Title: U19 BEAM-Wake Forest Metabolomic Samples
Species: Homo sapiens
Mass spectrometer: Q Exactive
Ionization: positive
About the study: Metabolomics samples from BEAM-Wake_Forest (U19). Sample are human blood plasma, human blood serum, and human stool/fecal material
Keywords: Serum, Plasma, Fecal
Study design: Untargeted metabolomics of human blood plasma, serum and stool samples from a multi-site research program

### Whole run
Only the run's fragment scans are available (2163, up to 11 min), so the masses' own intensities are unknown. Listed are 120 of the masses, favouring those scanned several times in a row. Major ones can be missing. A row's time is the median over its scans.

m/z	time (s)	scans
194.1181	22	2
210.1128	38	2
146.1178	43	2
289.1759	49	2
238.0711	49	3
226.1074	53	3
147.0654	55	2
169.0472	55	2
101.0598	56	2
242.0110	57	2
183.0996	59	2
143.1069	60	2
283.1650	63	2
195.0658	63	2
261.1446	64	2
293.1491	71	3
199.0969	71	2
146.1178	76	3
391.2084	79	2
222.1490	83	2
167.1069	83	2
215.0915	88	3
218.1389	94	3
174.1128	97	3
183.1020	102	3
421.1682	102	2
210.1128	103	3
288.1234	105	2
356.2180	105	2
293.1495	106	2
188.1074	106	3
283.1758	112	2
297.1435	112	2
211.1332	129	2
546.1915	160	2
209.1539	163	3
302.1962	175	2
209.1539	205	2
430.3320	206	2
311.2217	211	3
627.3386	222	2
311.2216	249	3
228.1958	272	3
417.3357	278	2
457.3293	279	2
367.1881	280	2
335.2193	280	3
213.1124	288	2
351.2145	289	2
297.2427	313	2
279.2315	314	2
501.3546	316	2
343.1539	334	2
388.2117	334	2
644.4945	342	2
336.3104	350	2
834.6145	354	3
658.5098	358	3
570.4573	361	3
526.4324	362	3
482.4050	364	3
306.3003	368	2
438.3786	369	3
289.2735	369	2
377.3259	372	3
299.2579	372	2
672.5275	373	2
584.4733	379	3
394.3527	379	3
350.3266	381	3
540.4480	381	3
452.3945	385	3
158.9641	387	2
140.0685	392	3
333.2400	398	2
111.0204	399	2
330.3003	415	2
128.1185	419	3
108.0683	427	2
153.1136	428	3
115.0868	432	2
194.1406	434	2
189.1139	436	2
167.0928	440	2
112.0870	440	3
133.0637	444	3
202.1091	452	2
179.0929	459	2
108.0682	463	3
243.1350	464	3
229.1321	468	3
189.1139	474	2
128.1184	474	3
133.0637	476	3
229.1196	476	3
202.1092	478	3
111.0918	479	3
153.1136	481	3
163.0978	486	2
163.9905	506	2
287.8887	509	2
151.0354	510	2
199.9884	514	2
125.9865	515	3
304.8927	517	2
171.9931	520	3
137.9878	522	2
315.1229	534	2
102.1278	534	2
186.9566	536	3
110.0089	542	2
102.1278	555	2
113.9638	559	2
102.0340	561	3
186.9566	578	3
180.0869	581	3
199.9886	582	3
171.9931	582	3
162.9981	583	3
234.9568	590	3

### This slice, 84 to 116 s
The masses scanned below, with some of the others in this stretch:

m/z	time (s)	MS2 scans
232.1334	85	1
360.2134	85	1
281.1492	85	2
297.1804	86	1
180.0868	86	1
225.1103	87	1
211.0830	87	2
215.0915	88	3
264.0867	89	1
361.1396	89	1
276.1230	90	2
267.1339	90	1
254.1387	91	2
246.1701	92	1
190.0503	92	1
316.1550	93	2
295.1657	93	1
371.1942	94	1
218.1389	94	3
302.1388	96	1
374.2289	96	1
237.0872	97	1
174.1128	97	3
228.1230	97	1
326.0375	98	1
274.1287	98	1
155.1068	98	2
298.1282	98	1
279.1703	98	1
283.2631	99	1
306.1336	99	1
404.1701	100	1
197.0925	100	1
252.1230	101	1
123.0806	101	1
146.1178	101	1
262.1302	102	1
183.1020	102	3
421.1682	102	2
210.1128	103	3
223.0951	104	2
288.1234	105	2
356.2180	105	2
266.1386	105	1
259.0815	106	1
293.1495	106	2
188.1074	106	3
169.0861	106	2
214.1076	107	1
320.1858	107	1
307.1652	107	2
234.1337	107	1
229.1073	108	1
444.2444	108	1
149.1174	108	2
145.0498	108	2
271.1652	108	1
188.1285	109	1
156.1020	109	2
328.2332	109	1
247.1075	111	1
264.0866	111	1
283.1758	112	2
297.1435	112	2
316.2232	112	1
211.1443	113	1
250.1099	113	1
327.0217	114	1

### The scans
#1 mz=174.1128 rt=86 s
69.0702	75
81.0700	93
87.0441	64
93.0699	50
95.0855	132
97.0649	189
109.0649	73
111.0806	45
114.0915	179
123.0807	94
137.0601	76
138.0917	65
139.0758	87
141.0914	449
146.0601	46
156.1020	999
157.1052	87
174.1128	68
Ion formula C8H16NO3+; adduct and structure open.
Peak formulas, by exact mass:
  174.1128 C8H16NO3+ precursor
  156.1020 C8H14NO2+ (H2O lost)
  139.0758 C8H11O2+ (H2O + NH3 lost)
  138.0917 C8H12NO+ (2 H2O lost)
  114.0915 C6H12NO+ (C2H4O2 lost)
  111.0806 C7H11O+ (CH5NO2 lost)
  109.0649 C7H9O+
  97.0649 C6H9O+ (C2H7NO2 lost)
  95.0855 C7H11+ (CH5NO3 lost)
  93.0699 C7H9+
  87.0441 C4H7O2+ (C4H9NO lost)
  81.0700 C6H9+ (C2H7NO3 lost)
  69.0702 C5H9+

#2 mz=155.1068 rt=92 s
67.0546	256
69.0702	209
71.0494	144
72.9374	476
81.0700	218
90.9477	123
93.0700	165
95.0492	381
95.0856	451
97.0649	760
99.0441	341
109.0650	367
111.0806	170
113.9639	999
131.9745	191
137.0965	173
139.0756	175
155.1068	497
Likely formula C9H14O2 ([M+H]+, ion C9H15O2+).
Peak formulas, by exact mass:
  155.1068 C9H15O2+ precursor
  139.0756 C8H11O2+ (CH4 lost)
  137.0965 C9H13O+ (H2O lost)
  111.0806 C7H11O+ (C2H4O lost)
  109.0650 C7H9O+ (C2H6O lost)
  99.0441 C5H7O2+ (C4H8 lost)
  97.0649 C6H9O+ (C3H6O lost)
  95.0856 C7H11+ (C2H4O2 lost)
  95.0492 C6H7O+ (C3H8O lost)
  93.0700 C7H9+ (C2H6O2 lost)
  81.0700 C6H9+ (C3H6O2 lost)
  71.0494 C4H7O+ (C5H8O lost)
  69.0702 C5H9+ (C4H6O2 lost)
  67.0546 C5H7+ (C4H8O2 lost)

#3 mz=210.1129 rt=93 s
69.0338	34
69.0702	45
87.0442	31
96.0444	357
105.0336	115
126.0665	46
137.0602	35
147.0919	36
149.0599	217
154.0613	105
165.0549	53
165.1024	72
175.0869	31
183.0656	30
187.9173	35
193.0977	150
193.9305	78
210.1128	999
Ion formula C11H16NO3+; adduct and structure open.
Peak formulas, by exact mass:
  210.1128 C11H16NO3+ precursor
  165.0549 C9H9O3+ (C2H7N lost)
  149.0599 C9H9O2+ (C2H7NO lost)
  137.0602 C8H9O2+ (C3H7NO lost)
  105.0336 C7H5O+
  96.0444 C5H6NO+
  87.0442 C4H7O2+
  69.0702 C5H9+
  69.0338 C4H5O+

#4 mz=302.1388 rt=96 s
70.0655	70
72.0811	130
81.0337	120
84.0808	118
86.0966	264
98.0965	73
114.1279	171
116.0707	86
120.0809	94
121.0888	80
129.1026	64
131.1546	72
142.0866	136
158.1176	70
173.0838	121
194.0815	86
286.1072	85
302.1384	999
Ion formula probably C17H20NO4+.
Peak formulas, by exact mass:
  302.1384 C17H20NO4+ precursor
  286.1072 C16H16NO4+ (CH4 lost)
  194.0815 C10H12NO3+
  173.0838 C11H11NO+•
  142.0866 C7H12NO2+
  121.0888 C8H11N+•
  120.0809 C8H10N+
  116.0707 C5H10NO2+
  98.0965 C6H12N+
  86.0966 C5H12N+
  84.0808 C5H10N+
  81.0337 C5H5O+
  72.0811 C4H10N+
  70.0655 C4H8N+

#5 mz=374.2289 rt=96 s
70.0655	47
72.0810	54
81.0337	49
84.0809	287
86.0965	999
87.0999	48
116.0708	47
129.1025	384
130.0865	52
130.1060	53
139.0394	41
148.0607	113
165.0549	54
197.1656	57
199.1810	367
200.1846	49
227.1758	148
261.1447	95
[M+H]+ of C17H31N3O6; a weak lead is Ile-Ile-Glu, CCC(C)C(N)C(=O)NC(C(=O)NC(CCC(=O)O)C(=O)O)C(C)CC or something close to it.
Peak formulas, by exact mass:
  261.1447 C11H21N2O5+
  227.1758 C12H23N2O2+
  199.1810 C11H23N2O+
  197.1656 C11H21N2O+
  165.0549 C9H9O3+
  148.0607 C5H10NO4+
  139.0394 C7H7O3+
  130.0865 C6H12NO2+
  129.1025 C6H13N2O+
  116.0708 C5H10NO2+
  86.0965 C5H12N+
  84.0809 C5H10N+
  81.0337 C5H5O+
  72.0810 C4H10N+
  70.0655 C4H8N+
Ranked candidates for C17H31N3O6 [M+H]+:
  Ile-Ile-Glu, CCC(C)C(N)C(=O)NC(C(=O)NC(CCC(=O)O)C(=O)O)C(C)CC 0.16
  Leu-Leu-Glu, CC(C)CC(N)C(=O)NC(CC(C)C)C(=O)NC(CCC(=O)O)C(=O)O 0.10
  Ile-Leu-Glu, CCC(C)C(N)C(=O)NC(CC(C)C)C(=O)NC(CCC(=O)O)C(=O)O 0.07
  Leu-Ile-Glu, CCC(C)C(NC(=O)C(N)CC(C)C)C(=O)NC(CCC(=O)O)C(=O)O 0.05
  not listed 0.62

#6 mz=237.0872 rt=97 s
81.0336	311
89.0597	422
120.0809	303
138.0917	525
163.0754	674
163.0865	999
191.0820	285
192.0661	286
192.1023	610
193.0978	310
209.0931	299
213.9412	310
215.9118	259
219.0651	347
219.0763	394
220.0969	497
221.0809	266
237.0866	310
Likely formula C11H12N2O4 ([M+H]+, ion C11H13N2O4+).
Peak formulas, by exact mass:
  237.0866 C11H13N2O4+ precursor
  219.0763 C11H11N2O3+ (H2O lost)
  209.0931 C10H13N2O3+ (CO lost)
  193.0978 C10H13N2O2+ (CO2 lost)
  192.0661 C10H10NO3+ (CH3NO lost)
  191.0820 C10H11N2O2+ (CH2O2 lost)
  163.0865 C9H11N2O+ (C2H2O3 lost)
  163.0754 C10H11O2+ (CH2N2O2 lost)
  138.0917 C8H12NO+ (C3HNO3 lost)
  120.0809 C8H10N+
  89.0597 C4H9O2+
  81.0336 C5H5O+

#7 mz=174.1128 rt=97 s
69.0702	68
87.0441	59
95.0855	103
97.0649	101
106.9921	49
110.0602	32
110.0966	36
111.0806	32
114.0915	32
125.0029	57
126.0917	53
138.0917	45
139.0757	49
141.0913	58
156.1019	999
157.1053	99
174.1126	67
Ion formula C8H16NO3+; adduct and structure open.
Peak formulas, by exact mass:
  174.1126 C8H16NO3+ precursor
  156.1019 C8H14NO2+ (H2O lost)
  139.0757 C8H11O2+ (H2O + NH3 lost)
  138.0917 C8H12NO+ (2 H2O lost)
  126.0917 C7H12NO+ (CH4O2 lost)
  97.0649 C6H9O+ (C2H7NO2 lost)
  95.0855 C7H11+ (CH5NO3 lost)
  87.0441 C4H7O2+ (C4H9NO lost)
  69.0702 C5H9+

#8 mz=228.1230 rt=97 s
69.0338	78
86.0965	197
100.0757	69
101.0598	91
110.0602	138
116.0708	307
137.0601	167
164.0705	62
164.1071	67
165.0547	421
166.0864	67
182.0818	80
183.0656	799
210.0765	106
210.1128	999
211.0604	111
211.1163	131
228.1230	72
Ion formula C11H18NO4+; adduct and structure open.
Peak formulas, by exact mass:
  228.1230 C11H18NO4+ precursor
  210.1128 C11H16NO3+ (H2O lost)
  183.0656 C9H11O4+ (C2H7N lost)
  182.0818 C9H12NO3+ (C2H6O lost)
  166.0864 C9H12NO2+ (C2H6O2 lost)
  165.0547 C9H9O3+
  164.1071 C10H14NO+ (CH2O2 + H2O lost)
  164.0705 C9H10NO2+
  137.0601 C8H9O2+ (C3H9NO2 lost)
  116.0708 C5H10NO2+
  110.0602 C6H8NO+
  101.0598 C5H9O2+
  100.0757 C5H10NO+
  86.0965 C5H12N+
  69.0338 C4H5O+

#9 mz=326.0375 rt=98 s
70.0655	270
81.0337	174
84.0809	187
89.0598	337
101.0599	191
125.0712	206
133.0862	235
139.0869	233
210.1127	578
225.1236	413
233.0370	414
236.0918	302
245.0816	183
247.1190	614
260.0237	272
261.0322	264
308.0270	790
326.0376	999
Ion formula probably C11H12N5O3S2+. This scan alone may not settle the call.

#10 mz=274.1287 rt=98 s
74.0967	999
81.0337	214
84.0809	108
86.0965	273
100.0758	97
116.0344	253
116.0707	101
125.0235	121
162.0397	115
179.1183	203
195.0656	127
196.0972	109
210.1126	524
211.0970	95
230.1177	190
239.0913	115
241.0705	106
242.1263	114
Likely formula C12H19NO6 ([M+H]+, ion C12H20NO6+).
Peak formulas, by exact mass:
  239.0913 C12H15O5+ (H2O + NH3 lost)
  211.0970 C11H15O4+ (CH5NO2 lost)
  210.1126 C11H16NO3+ (CH2O2 + H2O lost)
  196.0972 C10H14NO3+ (C2H6O3 lost)
  195.0656 C10H11O4+
  162.0397 C5H8NO5+
  125.0235 C6H5O3+
  116.0707 C5H10NO2+
  116.0344 C4H6NO3+
  100.0758 C5H10NO+
  86.0965 C5H12N+
  84.0809 C5H10N+
  81.0337 C5H5O+
  74.0967 C4H12N+
Ranked candidates for C12H19NO6 [M+H]+:
  CC1CCOC2CC(CC(N)C(=O)O)(C(=O)O)OC12 0.07
  CCCCCCC(=O)C(=O)NC(CC(=O)O)C(=O)O (in silico) 0.07
  not listed 0.86

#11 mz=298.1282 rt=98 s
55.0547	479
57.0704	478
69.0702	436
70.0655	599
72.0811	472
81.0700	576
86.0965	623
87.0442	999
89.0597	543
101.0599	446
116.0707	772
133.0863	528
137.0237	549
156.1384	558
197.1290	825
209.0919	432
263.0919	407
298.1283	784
Ion formula C14H20NO6+; adduct and structure open.
Peak formulas, by exact mass:
  298.1283 C14H20NO6+ precursor
  263.0919 C14H15O5+ (H2O + NH3 lost)
  137.0237 C7H5O3+
  133.0863 C6H13O3+
  101.0599 C5H9O2+
  89.0597 C4H9O2+
  87.0442 C4H7O2+
  81.0700 C6H9+
  69.0702 C5H9+
  57.0704 C4H9+
  55.0547 C4H7+

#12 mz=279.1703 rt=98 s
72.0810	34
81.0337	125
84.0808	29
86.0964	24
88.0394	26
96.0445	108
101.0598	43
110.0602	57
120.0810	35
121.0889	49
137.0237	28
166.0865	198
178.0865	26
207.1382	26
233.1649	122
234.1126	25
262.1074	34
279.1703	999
Ion formula C15H23N2O3+; adduct and structure open. Likely class: Carboxylic acids and derivatives.
Peak formulas, by exact mass:
  279.1703 C15H23N2O3+ precursor
  234.1126 C13H16NO3+ (C2H7N lost)
  233.1649 C14H21N2O+ (CH2O2 lost)
  207.1382 C13H19O2+ (C2H4N2O lost)
  178.0865 C10H12NO2+
  166.0865 C9H12NO2+
  137.0237 C7H5O3+
  121.0889 C8H11N+•
  120.0810 C8H10N+
  110.0602 C6H8NO+
  101.0598 C5H9O2+
  96.0445 C5H6NO+
  88.0394 C3H6NO2+
  86.0964 C5H12N+
  84.0808 C5H10N+
  81.0337 C5H5O+
  72.0810 C4H10N+

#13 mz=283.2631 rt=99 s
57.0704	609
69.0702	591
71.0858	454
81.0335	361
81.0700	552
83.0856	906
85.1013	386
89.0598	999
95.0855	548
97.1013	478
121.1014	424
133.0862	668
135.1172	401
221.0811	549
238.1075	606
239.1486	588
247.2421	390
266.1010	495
Neutral losses: 2 H2O to 247.2421. Small ions: 97.1013 C7H13+, 95.0855 C7H11+, 89.0598 C4H9O2+, 85.1013 C6H13+, 83.0856 C6H11+, 81.0700 C6H9+, 81.0335 C5H5O+, 71.0858 C5H11+, 69.0702 C5H9+, 57.0704 C4H9+.

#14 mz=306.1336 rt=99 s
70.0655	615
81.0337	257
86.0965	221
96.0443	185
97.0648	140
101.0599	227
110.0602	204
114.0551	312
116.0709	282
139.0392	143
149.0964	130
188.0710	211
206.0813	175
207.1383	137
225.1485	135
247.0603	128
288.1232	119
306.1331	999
Ion formula probably C16H20NO5+. This scan alone may not settle the call.
Peak formulas, by exact mass:
  306.1331 C16H20NO5+ precursor
  288.1232 C16H18NO4+ (H2O lost)
  247.0603 C13H11O5+ (C3H9N lost)
  207.1383 C13H19O2+ (C3HNO3 lost)
  206.0813 C11H12NO3+
  188.0710 C11H10NO2+
  149.0964 C10H13O+
  139.0392 C7H7O3+
  116.0709 C5H10NO2+
  114.0551 C5H8NO2+
  110.0602 C6H8NO+
  101.0599 C5H9O2+
  97.0648 C6H9O+
  96.0443 C5H6NO+
  86.0965 C5H12N+
  81.0337 C5H5O+
  70.0655 C4H8N+

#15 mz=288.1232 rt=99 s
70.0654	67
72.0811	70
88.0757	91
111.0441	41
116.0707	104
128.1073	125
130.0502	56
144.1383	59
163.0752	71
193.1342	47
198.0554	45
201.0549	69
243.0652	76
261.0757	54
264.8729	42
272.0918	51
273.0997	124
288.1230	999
Ion formula probably C16H18NO4+.
Peak formulas, by exact mass:
  288.1230 C16H18NO4+ precursor
  273.0997 C15H15NO4+•
  272.0918 C15H14NO4+ (CH4 lost)
  243.0652 C14H11O4+ (C2H7N lost)
  201.0549 C12H9O3+ (C4H9NO lost)
  198.0554 C12H8NO2+ (C4H10O2 lost)
  163.0752 C10H11O2+
  130.0502 C5H8NO3+
  116.0707 C5H10NO2+
  111.0441 C6H7O2+
  88.0757 C4H10NO+
  72.0811 C4H10N+
  70.0654 C4H8N+

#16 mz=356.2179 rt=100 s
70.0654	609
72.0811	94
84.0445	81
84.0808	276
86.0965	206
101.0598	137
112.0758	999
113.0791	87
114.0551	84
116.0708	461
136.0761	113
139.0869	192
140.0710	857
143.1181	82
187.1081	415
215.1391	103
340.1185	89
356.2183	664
Likely formula C17H29N3O5 ([M+H]+, ion C17H30N3O5+).
Peak formulas, by exact mass:
  356.2183 C17H30N3O5+ precursor
  215.1391 C10H19N2O3+
  187.1081 C8H15N2O3+
  143.1181 C7H15N2O+
  140.0710 C7H10NO2+
  139.0869 C7H11N2O+
  136.0761 C8H10NO+
  116.0708 C5H10NO2+
  114.0551 C5H8NO2+
  112.0758 C6H10NO+
  101.0598 C5H9O2+
  86.0965 C5H12N+
  84.0808 C5H10N+
  84.0445 C4H6NO+
  72.0811 C4H10N+
  70.0654 C4H8N+

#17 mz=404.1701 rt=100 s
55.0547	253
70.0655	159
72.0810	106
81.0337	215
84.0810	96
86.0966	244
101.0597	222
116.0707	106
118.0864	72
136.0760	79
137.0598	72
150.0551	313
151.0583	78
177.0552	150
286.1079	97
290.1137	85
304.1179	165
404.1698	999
Ion formula probably C21H26NO7+.
Peak formulas, by exact mass:
  404.1698 C21H26NO7+ precursor
  304.1179 C16H18NO5+
  286.1079 C16H16NO4+
  177.0552 C10H9O3+
  150.0551 C8H8NO2+
  137.0598 C8H9O2+
  136.0760 C8H10NO+
  118.0864 C5H12NO2+
  116.0707 C5H10NO2+
  101.0597 C5H9O2+
  86.0966 C5H12N+
  84.0810 C5H10N+
  81.0337 C5H5O+
  72.0810 C4H10N+
  70.0655 C4H8N+
  55.0547 C4H7+

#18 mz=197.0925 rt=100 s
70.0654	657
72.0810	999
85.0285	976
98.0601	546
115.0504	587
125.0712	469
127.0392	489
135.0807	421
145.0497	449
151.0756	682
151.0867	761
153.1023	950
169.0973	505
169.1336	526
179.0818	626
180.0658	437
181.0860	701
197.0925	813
The ion is best explained as C9H13N2O3+.
Peak formulas, by exact mass:
  197.0925 C9H13N2O3+ precursor
  180.0658 C9H10NO3+ (NH3 lost)
  179.0818 C9H11N2O2+ (H2O lost)
  169.0973 C8H13N2O2+ (CO lost)
  153.1023 C8H13N2O+ (CO2 lost)
  151.0867 C8H11N2O+ (CH2O2 lost)
  127.0392 C6H7O3+ (C3H6N2 lost)
  125.0712 C6H9N2O+ (C3H4O2 lost)
  115.0504 C4H7N2O2+ (C5H6O lost)
  98.0601 C5H8NO+ (C4H5NO2 lost)
  85.0285 C4H5O2+
  72.0810 C4H10N+
  70.0654 C4H8N+

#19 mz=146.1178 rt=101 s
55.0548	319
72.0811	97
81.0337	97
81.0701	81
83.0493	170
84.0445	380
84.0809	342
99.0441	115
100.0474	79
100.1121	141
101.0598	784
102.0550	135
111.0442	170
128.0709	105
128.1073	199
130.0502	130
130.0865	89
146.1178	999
Ion formula C7H16NO2+; adduct and structure open.
Peak formulas, by exact mass:
  146.1178 C7H16NO2+ precursor
  130.0865 C6H12NO2+ (CH4 lost)
  128.1073 C7H14NO+ (H2O lost)
  102.0550 C4H8NO2+ (C3H8 lost)
  101.0598 C5H9O2+ (C2H7N lost)
  100.1121 C6H14N+ (CH2O2 lost)
  84.0809 C5H10N+ (C2H6O2 lost)
  84.0445 C4H6NO+
  83.0493 C5H7O+
  81.0701 C6H9+
  72.0811 C4H10N+ (C3H6O2 lost)
  55.0548 C4H7+ (C3H9NO2 lost)

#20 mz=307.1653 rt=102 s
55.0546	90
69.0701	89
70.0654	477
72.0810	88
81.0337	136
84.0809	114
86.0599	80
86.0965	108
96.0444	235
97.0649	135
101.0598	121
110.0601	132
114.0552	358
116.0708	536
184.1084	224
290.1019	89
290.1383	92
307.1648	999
Ion formula C16H23N2O4+; adduct and structure open. Likely class: Carboxylic acids and derivatives.
Peak formulas, by exact mass:
  307.1648 C16H23N2O4+ precursor
  290.1383 C16H20NO4+ (NH3 lost)
  116.0708 C5H10NO2+
  114.0552 C5H8NO2+
  110.0601 C6H8NO+
  101.0598 C5H9O2+
  97.0649 C6H9O+
  96.0444 C5H6NO+
  86.0965 C5H12N+
  86.0599 C4H8NO+
  84.0809 C5H10N+
  81.0337 C5H5O+
  72.0810 C4H10N+
  70.0654 C4H8N+
  69.0701 C5H9+
  55.0546 C4H7+

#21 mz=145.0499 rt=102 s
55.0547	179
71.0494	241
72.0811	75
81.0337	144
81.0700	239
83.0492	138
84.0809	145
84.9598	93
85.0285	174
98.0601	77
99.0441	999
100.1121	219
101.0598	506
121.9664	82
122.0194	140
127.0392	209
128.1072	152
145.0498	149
Level 4: C6H9O4+.
Peak formulas, by exact mass:
  145.0498 C6H9O4+ precursor
  127.0392 C6H7O3+ (H2O lost)
  101.0598 C5H9O2+ (CO2 lost)
  99.0441 C5H7O2+ (CH2O2 lost)
  85.0285 C4H5O2+ (C2H4O2 lost)
  83.0492 C5H7O+ (CH2O3 lost)
  81.0337 C5H5O+ (CH2O2 + H2O lost)
  71.0494 C4H7O+ (C2H2O3 lost)
  55.0547 C4H7+ (C2H2O4 lost)

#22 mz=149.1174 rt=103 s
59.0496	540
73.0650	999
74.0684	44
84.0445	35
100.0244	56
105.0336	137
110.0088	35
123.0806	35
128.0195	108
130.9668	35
Likely formula C7H16O3 ([M+H]+, ion C7H17O3+). Likely class: Organooxygen compounds.
Peak formulas, by exact mass:
  73.0650 C4H9O+ (C3H8O2 lost)
  59.0496 C3H7O+ (C4H10O2 lost)

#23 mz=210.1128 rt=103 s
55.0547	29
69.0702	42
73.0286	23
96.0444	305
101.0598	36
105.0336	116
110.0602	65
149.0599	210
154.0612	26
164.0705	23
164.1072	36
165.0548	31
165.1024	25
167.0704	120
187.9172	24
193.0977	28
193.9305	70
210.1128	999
Ion formula C11H16NO3+; adduct and structure open.
Peak formulas, by exact mass:
  210.1128 C11H16NO3+ precursor
  167.0704 C9H11O3+ (C2H5N lost)
  165.0548 C9H9O3+ (C2H7N lost)
  164.1072 C10H14NO+ (CH2O2 lost)
  164.0705 C9H10NO2+ (C2H6O lost)
  149.0599 C9H9O2+ (C2H7NO lost)
  110.0602 C6H8NO+
  105.0336 C7H5O+
  101.0598 C5H9O2+
  96.0444 C5H6NO+
  73.0286 C3H5O2+
  69.0702 C5H9+
  55.0547 C4H7+

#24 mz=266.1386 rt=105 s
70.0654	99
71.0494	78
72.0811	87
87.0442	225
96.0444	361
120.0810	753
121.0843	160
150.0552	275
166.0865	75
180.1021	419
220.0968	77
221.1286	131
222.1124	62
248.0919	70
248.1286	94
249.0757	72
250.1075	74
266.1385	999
Ion formula C14H20NO4+; adduct and structure open. Likely class: Carboxylic acids and derivatives.
Peak formulas, by exact mass:
  266.1385 C14H20NO4+ precursor
  250.1075 C13H16NO4+ (CH4 lost)
  248.1286 C14H18NO3+ (H2O lost)
  222.1124 C12H16NO3+ (C2H4O lost)
  220.0968 C12H14NO3+ (C2H6O lost)
  180.1021 C10H14NO2+ (C4H6O2 lost)
  166.0865 C9H12NO2+
  150.0552 C8H8NO2+
  120.0810 C8H10N+
  96.0444 C5H6NO+
  87.0442 C4H7O2+
  72.0811 C4H10N+
  71.0494 C4H7O+
  70.0654 C4H8N+

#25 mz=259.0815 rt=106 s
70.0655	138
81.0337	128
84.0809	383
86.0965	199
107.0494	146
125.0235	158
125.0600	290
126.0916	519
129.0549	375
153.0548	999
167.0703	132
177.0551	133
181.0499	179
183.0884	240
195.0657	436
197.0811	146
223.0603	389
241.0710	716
Neutral losses: H2O to 241.0710, 2 H2O to 223.0603, CH2O2 + H2O to 195.0657. Small ions: 153.0548 C8H9O3+, 129.0549 C6H9O3+, 125.0600 C7H9O2+, 125.0235 C6H5O3+, 107.0494 C7H7O+, 84.0809 C5H10N+, 81.0337 C5H5O+, 70.0655 C4H8N+.

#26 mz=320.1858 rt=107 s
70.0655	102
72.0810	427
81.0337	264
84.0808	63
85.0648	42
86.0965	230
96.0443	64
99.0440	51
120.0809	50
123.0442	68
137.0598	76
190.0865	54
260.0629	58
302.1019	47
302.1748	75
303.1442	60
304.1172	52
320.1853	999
Ion formula C18H26NO4+; adduct and structure open.
Peak formulas, by exact mass:
  320.1853 C18H26NO4+ precursor
  302.1748 C18H24NO3+ (H2O lost)
  190.0865 C11H12NO2+
  137.0598 C8H9O2+
  123.0442 C7H7O2+
  120.0809 C8H10N+
  99.0440 C5H7O2+
  96.0443 C5H6NO+
  86.0965 C5H12N+
  85.0648 C5H9O+
  84.0808 C5H10N+
  81.0337 C5H5O+
  72.0810 C4H10N+
  70.0655 C4H8N+

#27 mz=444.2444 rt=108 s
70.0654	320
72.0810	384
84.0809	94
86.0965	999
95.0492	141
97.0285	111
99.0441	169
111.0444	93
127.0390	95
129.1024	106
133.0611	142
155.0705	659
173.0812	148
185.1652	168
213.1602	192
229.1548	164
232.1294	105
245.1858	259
Ion formula C18H38NO11+; adduct and structure open. Likely class: Organooxygen compounds. This scan alone may not settle the call.
Peak formulas, by exact mass:
  173.0812 C8H13O4+
  155.0705 C8H11O3+
  127.0390 C6H7O3+
  111.0444 C6H7O2+
  99.0441 C5H7O2+
  97.0285 C5H5O2+
  95.0492 C6H7O+

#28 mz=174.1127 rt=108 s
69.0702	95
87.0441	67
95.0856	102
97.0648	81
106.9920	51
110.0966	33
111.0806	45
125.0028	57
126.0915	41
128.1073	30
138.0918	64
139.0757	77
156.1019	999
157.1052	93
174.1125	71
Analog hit: a known compound | CCNCCCCCC(=O)O | [M+H]+ | delta +13.9793 | +O -H2. 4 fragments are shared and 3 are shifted. That gives C8H15NO3 ([M+H]+). The formula is firmer than the structure.
Peak formulas, by exact mass:
  174.1125 C8H16NO3+ precursor
  156.1019 C8H14NO2+ (H2O lost)
  138.0918 C8H12NO+ (2 H2O lost)
  97.0648 C6H9O+ (C2H7NO2 lost)
  87.0441 C4H7O2+ (C4H9NO lost)
  69.0702 C5H9+

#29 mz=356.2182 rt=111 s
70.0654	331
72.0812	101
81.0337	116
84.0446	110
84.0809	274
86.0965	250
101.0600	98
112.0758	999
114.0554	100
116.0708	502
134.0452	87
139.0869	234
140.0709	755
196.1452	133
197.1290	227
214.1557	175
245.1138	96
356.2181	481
Likely formula C17H29N3O5 ([M+H]+, ion C17H30N3O5+).
Peak formulas, by exact mass:
  356.2181 C17H30N3O5+ precursor
  245.1138 C10H17N2O5+
  214.1557 C10H20N3O2+
  197.1290 C10H17N2O2+
  196.1452 C10H18N3O+
  140.0709 C7H10NO2+
  139.0869 C7H11N2O+
  134.0452 C4H8NO4+
  116.0708 C5H10NO2+
  114.0554 C5H8NO2+
  112.0758 C6H10NO+
  101.0600 C5H9O2+
  86.0965 C5H12N+
  84.0809 C5H10N+
  84.0446 C4H6NO+
  81.0337 C5H5O+
  72.0812 C4H10N+
  70.0654 C4H8N+

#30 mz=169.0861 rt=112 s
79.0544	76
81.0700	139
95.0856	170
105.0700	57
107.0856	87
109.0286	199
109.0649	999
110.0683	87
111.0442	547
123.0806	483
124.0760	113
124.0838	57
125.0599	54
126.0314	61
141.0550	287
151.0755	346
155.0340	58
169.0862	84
Ion formula C9H13O3+; adduct and structure open.
Peak formulas, by exact mass:
  169.0862 C9H13O3+ precursor
  151.0755 C9H11O2+ (H2O lost)
  141.0550 C7H9O3+ (C2H4 lost)
  125.0599 C7H9O2+ (C2H4O lost)
  123.0806 C8H11O+ (CH2O2 lost)
  111.0442 C6H7O2+ (C3H6O lost)
  109.0649 C7H9O+ (C2H4O2 lost)
  109.0286 C6H5O2+ (C3H8O lost)
  107.0856 C8H11+ (CH2O3 lost)
  105.0700 C8H9+ (CH2O2 + H2O lost)
  95.0856 C7H11+ (C2H2O3 lost)
  81.0700 C6H9+ (C3H4O3 lost)
  79.0544 C6H7+ (C3H6O3 lost)
Ranked candidates for C9H12O3 [M+H]+:
  3-methyl-2-(3-oxobutyl)-2H-furan-5-one, CC(=O)CCC1OC(=O)C=C1C 0.18
  Epoxyoxophorone, CC1(C)CC(=O)C2OC2(C)C1=O 0.04
  2-(3-oxobutyl)cyclopentane-1,3-dione, CC(=O)CCC1C(=O)CCC1=O 0.03
  CC(=O)CCC1=C(C)COC1=O (in silico) 0.03
  not listed 0.72

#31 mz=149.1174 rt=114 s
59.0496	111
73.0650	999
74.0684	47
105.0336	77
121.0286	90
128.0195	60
Likely formula C7H16O3 ([M+H]+, ion C7H17O3+). Likely class: Organooxygen compounds.
Peak formulas, by exact mass:
  73.0650 C4H9O+ (C3H8O2 lost)
  59.0496 C3H7O+ (C4H10O2 lost)

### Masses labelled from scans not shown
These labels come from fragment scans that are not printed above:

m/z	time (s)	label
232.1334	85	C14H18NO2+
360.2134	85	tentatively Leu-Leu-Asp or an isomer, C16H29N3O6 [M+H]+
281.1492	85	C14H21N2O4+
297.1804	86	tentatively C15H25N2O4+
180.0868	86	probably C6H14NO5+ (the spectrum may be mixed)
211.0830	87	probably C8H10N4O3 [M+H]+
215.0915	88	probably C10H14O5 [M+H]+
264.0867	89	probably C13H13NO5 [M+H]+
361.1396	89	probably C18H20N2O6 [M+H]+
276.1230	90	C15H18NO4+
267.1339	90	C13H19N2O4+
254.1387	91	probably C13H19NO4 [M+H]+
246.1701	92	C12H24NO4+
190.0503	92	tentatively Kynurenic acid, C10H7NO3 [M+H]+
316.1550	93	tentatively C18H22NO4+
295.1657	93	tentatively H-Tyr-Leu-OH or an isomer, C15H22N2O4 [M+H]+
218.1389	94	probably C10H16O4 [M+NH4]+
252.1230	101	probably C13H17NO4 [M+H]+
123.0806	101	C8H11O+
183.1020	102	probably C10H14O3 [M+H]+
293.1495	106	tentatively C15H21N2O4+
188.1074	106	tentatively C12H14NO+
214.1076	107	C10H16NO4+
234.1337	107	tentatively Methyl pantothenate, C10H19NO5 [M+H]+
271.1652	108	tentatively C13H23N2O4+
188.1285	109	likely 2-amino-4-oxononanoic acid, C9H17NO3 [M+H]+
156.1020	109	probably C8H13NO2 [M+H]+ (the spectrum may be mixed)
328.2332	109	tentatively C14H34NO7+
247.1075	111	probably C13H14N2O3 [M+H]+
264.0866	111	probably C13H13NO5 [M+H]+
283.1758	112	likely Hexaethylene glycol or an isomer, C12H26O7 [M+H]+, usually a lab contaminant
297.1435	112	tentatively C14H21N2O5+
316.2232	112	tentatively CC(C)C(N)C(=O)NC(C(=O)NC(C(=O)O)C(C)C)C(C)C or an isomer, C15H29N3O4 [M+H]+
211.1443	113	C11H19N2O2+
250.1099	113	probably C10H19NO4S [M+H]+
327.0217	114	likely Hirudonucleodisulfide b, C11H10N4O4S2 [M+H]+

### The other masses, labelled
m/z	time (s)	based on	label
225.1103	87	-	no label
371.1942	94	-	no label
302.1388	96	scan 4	tentatively C17H20NO4+
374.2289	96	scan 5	tentatively Ile-Ile-Glu or an isomer, C17H31N3O6 [M+H]+
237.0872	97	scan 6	probably C11H12N2O4 [M+H]+
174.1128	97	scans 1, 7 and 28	probably C8H15NO3 [M+H]+
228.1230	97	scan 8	C11H18NO4+
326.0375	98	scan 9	tentatively C11H12N5O3S2+
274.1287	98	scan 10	probably C12H19NO6 [M+H]+
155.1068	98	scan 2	probably C9H14O2 [M+H]+
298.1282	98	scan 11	C14H20NO6+
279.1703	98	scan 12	C15H23N2O3+
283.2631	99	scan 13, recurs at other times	no label (perhaps background, or a peak's tail)
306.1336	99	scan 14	tentatively C16H20NO5+
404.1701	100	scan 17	tentatively C21H26NO7+
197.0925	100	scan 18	C9H13N2O3+
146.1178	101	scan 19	C7H16NO2+
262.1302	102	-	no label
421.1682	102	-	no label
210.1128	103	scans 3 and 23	C11H16NO3+
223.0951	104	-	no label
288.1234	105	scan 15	tentatively C16H18NO4+
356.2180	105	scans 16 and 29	probably C17H29N3O5 [M+H]+
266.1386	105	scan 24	C14H20NO4+
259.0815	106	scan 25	no label
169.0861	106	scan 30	C9H13O3+
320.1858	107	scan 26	C18H26NO4+
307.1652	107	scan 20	C16H23N2O4+
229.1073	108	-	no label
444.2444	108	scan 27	probably C18H38NO11+
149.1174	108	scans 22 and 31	probably C7H16O3 [M+H]+
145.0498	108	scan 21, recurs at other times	C6H9O4+ (perhaps background, or a peak's tail)